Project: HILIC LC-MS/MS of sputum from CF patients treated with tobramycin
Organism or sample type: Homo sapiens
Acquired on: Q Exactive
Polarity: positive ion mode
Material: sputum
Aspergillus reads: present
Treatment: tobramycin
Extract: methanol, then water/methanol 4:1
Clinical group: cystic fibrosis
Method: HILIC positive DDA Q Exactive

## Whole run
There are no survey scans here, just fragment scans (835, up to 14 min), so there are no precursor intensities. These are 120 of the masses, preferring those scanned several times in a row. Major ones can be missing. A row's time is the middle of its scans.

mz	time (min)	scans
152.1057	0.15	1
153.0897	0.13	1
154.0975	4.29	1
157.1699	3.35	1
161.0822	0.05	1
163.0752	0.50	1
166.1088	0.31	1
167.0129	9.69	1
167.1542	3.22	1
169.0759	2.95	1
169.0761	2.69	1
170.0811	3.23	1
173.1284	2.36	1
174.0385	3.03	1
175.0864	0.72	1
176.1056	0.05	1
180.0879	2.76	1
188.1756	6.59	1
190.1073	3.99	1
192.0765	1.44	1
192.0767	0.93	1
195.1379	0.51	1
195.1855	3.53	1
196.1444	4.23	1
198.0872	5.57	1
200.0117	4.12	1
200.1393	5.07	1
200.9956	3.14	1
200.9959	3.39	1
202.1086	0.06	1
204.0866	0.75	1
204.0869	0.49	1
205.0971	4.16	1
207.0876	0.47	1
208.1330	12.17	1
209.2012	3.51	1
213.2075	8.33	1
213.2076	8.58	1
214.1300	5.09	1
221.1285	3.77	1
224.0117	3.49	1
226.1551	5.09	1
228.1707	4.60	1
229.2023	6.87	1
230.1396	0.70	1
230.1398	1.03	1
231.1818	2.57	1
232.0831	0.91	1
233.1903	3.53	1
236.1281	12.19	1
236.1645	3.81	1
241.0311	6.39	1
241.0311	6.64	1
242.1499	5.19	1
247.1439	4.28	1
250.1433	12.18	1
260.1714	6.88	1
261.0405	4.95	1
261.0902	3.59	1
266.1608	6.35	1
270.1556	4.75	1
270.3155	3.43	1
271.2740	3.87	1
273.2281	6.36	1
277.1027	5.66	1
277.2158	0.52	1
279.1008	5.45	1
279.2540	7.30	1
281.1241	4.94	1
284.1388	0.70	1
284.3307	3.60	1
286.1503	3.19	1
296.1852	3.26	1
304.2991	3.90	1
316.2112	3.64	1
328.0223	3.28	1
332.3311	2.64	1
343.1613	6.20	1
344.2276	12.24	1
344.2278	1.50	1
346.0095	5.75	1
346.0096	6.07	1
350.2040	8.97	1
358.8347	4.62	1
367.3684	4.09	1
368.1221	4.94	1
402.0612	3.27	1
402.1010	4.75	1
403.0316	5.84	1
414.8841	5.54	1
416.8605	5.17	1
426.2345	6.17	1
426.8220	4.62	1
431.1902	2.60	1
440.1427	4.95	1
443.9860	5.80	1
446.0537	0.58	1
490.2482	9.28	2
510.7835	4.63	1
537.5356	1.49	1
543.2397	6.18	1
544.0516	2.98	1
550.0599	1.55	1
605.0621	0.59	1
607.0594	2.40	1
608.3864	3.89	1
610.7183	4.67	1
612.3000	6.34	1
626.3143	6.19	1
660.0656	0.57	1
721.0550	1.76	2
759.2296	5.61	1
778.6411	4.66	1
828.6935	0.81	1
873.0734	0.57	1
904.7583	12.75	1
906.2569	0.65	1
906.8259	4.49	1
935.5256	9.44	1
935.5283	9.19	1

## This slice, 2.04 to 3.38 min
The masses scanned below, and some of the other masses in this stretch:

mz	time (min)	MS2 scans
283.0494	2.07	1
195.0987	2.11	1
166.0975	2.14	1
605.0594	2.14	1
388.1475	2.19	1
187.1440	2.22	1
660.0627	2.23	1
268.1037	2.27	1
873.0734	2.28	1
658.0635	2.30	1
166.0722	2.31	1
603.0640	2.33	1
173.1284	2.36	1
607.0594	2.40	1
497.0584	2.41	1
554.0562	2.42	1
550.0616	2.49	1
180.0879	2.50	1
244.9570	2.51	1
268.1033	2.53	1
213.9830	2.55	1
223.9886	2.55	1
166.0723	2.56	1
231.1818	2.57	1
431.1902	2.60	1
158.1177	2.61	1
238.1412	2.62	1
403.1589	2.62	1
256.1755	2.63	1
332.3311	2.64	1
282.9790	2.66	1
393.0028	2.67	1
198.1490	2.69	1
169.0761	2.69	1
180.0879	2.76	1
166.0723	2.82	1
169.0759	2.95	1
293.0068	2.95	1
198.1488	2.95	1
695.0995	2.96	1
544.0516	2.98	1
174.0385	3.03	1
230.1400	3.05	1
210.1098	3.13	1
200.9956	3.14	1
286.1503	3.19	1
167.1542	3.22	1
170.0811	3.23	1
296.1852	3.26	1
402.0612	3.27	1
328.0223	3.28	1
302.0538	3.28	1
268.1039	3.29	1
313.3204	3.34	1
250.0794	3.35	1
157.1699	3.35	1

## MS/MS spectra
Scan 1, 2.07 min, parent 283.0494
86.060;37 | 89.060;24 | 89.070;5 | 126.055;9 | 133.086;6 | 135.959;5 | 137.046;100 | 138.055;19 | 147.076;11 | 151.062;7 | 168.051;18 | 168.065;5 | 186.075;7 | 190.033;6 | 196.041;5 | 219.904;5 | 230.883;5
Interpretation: Precursor ion composition C10H11N4O4S+; no structure assigned.
Assigned peaks:
  m/z 86.060 C4H8NO+
  m/z 126.055 C6H8NO2+
  m/z 137.046 C5H5N4O+
  m/z 138.055 C7H8NO2+
  m/z 151.062 C6H7N4O+
  m/z 168.065 C8H10NO3+

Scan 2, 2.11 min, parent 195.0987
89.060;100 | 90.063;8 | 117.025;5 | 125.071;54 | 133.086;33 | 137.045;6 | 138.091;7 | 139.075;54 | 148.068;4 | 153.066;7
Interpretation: Low-mass fragments fit 153.066 C7H9N2O2+, 139.075 C8H11O2+, 138.091 C8H12NO+, 133.086 C6H13O3+, 125.071 C6H9N2O+, 89.060 C4H9O2+.

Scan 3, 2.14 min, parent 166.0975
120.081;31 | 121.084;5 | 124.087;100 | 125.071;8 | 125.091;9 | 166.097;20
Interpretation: C8H12N3O+; most likely C8H11N3O as [M+H]+. No structure assigned. Estimated probability 0.85.
Assigned peaks:
  m/z 124.087 C6H10N3+ loss of C2H2O
  m/z 125.071 C6H9N2O+ loss of C2H3N
  m/z 166.097 C8H12N3O+ (precursor)

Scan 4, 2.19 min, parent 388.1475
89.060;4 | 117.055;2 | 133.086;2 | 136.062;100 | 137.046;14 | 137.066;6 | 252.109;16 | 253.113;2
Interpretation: Ranked ion formulas (unconfirmed): C15H26N5O3S2+ 0.14. Low-mass fragments fit 137.046 C5H5N4O+, 136.062 C5H6N5+.

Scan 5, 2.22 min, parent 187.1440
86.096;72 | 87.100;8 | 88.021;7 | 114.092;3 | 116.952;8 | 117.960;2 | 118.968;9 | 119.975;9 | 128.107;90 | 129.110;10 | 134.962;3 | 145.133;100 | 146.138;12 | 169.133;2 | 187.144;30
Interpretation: Neutral formula C9H18N2O2 ([M+H]+); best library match N-(5-acetamidopentyl)acetamide, SMILES O=C(C)NCCCCCNC(C)=O. Regioisomers cannot be ruled out by MS2.
Assigned peaks:
  m/z 86.096 C5H12N+
  m/z 128.107 C7H14NO+ (*CCCCCNC(C)=O)
  m/z 145.133 C7H17N2O+ loss of C2H2O
  m/z 187.144 C9H19N2O2+ (precursor)

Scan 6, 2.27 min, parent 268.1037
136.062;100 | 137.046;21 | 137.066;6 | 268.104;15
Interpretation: Best structure, with high confidence: Adenosine, Nc1ncnc2c1ncn2C1OC(CO)C(O)C1O (C10H13N5O4, [M+H]+). Estimated probability 0.92. Likely class: Purine nucleosides.
Ranked candidates for C10H13N5O4 [M+H]+:
  Adenosine, Nc1ncnc2c1ncn2C1OC(CO)C(O)C1O: 92%
  other: 8%
Assigned peaks:
  m/z 136.062 C5H6N5+ protonated adenine
  m/z 137.046 C5H5N4O+
  m/z 268.104 C10H14N5O4+ (precursor)

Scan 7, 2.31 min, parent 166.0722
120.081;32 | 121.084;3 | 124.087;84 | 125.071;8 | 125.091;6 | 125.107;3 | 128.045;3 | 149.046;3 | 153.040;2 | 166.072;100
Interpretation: Tentative composition C6H8N5O+.

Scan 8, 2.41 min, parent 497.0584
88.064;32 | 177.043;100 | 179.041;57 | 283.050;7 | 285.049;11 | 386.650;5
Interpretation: Ranked ion formulas (unconfirmed): C22H17N4O6S2+ 0.13.

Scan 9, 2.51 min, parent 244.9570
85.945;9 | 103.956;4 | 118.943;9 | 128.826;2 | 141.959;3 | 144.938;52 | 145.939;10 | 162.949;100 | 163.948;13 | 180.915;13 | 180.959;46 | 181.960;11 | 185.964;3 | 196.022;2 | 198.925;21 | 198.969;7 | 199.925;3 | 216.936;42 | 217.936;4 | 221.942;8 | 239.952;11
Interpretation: Likely inorganic or metal-containing ion. Estimated probability 0.80.

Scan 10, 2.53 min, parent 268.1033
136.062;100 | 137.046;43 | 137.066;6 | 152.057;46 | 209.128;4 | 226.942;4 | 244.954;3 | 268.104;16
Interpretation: Likely Adenosine, Nc1ncnc2c1ncn2C1OC(CO)C(O)C1O or a close isomer (C10H13N5O4, [M+H]+). Estimated probability 0.80.
Ranked candidates for C10H13N5O4 [M+H]+:
  Adenosine, Nc1ncnc2c1ncn2C1OC(CO)C(O)C1O: 20%
  other: 80%
Assigned peaks:
  m/z 136.062 C5H6N5+
  m/z 137.046 C5H5N4O+
  m/z 152.057 C5H6N5O+
  m/z 268.104 C10H14N5O4+ (precursor)

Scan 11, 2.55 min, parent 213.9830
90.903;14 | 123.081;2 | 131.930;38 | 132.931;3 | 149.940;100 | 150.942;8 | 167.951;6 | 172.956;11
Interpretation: Likely inorganic or metal-containing ion. Estimated probability 0.80.

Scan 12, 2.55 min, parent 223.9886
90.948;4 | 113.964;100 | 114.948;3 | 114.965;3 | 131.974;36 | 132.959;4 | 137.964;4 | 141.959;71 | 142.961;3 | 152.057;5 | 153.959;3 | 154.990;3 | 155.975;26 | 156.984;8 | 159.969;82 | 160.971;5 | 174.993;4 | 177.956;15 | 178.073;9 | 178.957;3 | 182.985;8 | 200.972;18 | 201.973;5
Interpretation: Likely inorganic or metal-containing ion. Estimated probability 0.80.

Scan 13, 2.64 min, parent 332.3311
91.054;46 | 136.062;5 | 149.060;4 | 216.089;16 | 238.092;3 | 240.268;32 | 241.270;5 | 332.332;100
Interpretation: Composition C23H42N+; not identified further. Estimated probability 1.00. Likely class: Benzene and substituted derivatives.
Assigned peaks:
  m/z 91.054 C7H7+
  m/z 240.268 C16H34N+ loss of C7H8
  m/z 332.332 C23H42N+ (precursor)

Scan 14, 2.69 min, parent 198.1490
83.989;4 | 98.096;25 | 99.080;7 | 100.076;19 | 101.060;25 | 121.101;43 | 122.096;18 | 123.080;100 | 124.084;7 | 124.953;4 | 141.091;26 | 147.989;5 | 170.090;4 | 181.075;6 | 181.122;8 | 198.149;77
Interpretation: Composition C11H20NO2+; not identified further. Estimated probability 1.00.
Assigned peaks:
  m/z 98.096 C6H12N+
  m/z 99.080 C6H11O+ loss of C5H9NO
  m/z 100.076 C5H10NO+ loss of C6H10O
  m/z 101.060 C5H9O2+ loss of C6H11N
  m/z 121.101 C9H13+ loss of C2H7NO2
  m/z 122.096 C8H12N+ loss of C3H8O2
  m/z 123.080 C8H11O+ loss of C3H9NO
  m/z 141.091 C8H13O2+ loss of C3H7N
  m/z 181.122 C11H17O2+ loss of NH3
  m/z 198.149 C11H20NO2+ (precursor)

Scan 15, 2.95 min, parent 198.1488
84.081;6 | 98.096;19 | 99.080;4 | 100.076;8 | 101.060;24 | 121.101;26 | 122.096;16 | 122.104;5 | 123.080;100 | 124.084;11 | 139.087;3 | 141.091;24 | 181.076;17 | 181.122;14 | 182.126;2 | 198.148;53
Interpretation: Composition C11H20NO2+; not identified further. Estimated probability 1.00.
Assigned peaks:
  m/z 84.081 C5H10N+
  m/z 98.096 C6H12N+
  m/z 100.076 C5H10NO+ loss of C6H10O
  m/z 101.060 C5H9O2+ loss of C6H11N
  m/z 121.101 C9H13+ loss of C2H7NO2
  m/z 122.096 C8H12N+ loss of C3H8O2
  m/z 123.080 C8H11O+ loss of C3H9NO
  m/z 141.091 C8H13O2+ loss of C3H7N
  m/z 181.122 C11H17O2+ loss of NH3
  m/z 198.148 C11H20NO2+ (precursor)

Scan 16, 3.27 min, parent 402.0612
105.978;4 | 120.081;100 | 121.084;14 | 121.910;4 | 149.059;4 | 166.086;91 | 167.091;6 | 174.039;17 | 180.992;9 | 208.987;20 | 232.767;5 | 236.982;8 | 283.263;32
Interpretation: Low-mass fragments fit 166.086 C9H12NO2+, 120.081 C8H10N+.

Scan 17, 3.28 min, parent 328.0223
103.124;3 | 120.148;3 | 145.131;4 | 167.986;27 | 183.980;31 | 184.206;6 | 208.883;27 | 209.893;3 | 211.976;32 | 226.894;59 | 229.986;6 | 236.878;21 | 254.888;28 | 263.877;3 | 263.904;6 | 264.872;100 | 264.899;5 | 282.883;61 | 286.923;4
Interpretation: Likely inorganic or metal-containing ion. Estimated probability 0.80.

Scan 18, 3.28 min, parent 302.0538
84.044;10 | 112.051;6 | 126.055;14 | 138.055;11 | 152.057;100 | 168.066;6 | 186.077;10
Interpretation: Tentative composition C8H16NO9S+. This scan alone may not settle the call.

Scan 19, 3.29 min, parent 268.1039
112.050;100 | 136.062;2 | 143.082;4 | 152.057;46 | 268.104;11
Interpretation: Tentative composition C10H14N5O4+. Estimated probability 0.65.
Assigned peaks:
  m/z 112.050 C4H6N3O+
  m/z 143.082 C6H11N2O2+
  m/z 152.057 C5H6N5O+
  m/z 268.104 C10H14N5O4+ (precursor)

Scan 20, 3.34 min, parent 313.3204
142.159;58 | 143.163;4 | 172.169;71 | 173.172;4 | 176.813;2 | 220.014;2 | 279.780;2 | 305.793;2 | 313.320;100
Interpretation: Tentative composition C19H41N2O+. This scan alone may not settle the call. Estimated probability 0.81.
Assigned peaks:
  m/z 142.159 C9H20N+
  m/z 172.169 C10H22NO+
  m/z 313.320 C19H41N2O+ (precursor)

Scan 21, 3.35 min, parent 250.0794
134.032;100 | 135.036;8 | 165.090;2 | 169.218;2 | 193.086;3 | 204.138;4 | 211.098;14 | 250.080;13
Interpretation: Tentatively Deoxycytidine, N=c1ccn(C2CC(O)C(CO)O2)c(O)n1 (C9H13N3O4, [M+Na]+). Estimated probability 0.62.
Ranked candidates for C9H13N3O4 [M+Na]+:
  Deoxycytidine, N=c1ccn(C2CC(O)C(CO)O2)c(O)n1: 62%
  CC1OC(n2ccc(N)nc2=O)C(O)C1O: 4%
  other: 34%
Assigned peaks:
  m/z 134.032 C4H5N3NaO+
  m/z 250.080 C9H13N3NaO4+ (precursor)

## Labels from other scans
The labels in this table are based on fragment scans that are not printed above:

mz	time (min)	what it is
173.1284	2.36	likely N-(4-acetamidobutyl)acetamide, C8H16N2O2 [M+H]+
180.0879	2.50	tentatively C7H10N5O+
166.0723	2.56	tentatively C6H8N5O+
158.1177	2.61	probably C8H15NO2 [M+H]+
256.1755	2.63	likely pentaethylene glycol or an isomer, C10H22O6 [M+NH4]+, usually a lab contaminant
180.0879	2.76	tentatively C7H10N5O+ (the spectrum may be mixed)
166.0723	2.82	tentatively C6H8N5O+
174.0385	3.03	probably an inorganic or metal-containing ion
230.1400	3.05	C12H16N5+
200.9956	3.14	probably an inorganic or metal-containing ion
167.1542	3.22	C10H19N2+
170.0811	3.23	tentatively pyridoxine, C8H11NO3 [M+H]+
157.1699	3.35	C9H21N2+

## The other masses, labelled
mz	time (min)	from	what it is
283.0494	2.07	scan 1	C10H11N4O4S+
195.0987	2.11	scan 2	unassigned
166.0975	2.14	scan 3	probably C8H11N3O [M+H]+
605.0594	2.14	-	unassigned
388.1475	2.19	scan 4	unassigned
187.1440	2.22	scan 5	putatively N-(5-acetamidopentyl)acetamide, C9H18N2O2 [M+H]+
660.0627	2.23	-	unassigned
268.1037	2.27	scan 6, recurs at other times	Adenosine, C10H13N5O4 [M+H]+ (perhaps background, or a peak's tail)
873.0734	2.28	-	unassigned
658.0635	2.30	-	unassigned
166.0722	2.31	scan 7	tentatively C6H8N5O+
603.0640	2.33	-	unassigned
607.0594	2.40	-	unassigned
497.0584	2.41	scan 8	unassigned
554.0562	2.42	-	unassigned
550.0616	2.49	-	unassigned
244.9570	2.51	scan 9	probably an inorganic or metal-containing ion
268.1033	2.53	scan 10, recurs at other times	likely Adenosine or an isomer, C10H13N5O4 [M+H]+ (perhaps background, or a peak's tail)
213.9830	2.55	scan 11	probably an inorganic or metal-containing ion
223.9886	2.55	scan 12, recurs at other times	probably an inorganic or metal-containing ion (perhaps background, or a peak's tail)
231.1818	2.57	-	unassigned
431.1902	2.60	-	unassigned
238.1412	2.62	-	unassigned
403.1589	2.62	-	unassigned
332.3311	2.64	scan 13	C23H42N+
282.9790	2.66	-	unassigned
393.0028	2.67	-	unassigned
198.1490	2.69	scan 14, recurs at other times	C11H20NO2+ (perhaps background, or a peak's tail)
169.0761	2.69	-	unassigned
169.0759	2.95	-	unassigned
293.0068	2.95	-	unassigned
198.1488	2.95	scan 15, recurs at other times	C11H20NO2+ (perhaps background, or a peak's tail)
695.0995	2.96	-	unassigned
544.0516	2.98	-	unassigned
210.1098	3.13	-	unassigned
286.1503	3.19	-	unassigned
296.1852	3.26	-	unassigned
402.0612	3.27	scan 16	unassigned
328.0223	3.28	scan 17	probably an inorganic or metal-containing ion
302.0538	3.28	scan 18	tentatively C8H16NO9S+
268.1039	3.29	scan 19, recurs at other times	tentatively C10H14N5O4+ (perhaps background, or a peak's tail)
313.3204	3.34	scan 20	tentatively C19H41N2O+
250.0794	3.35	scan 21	tentatively Deoxycytidine, C9H13N3O4 [M+Na]+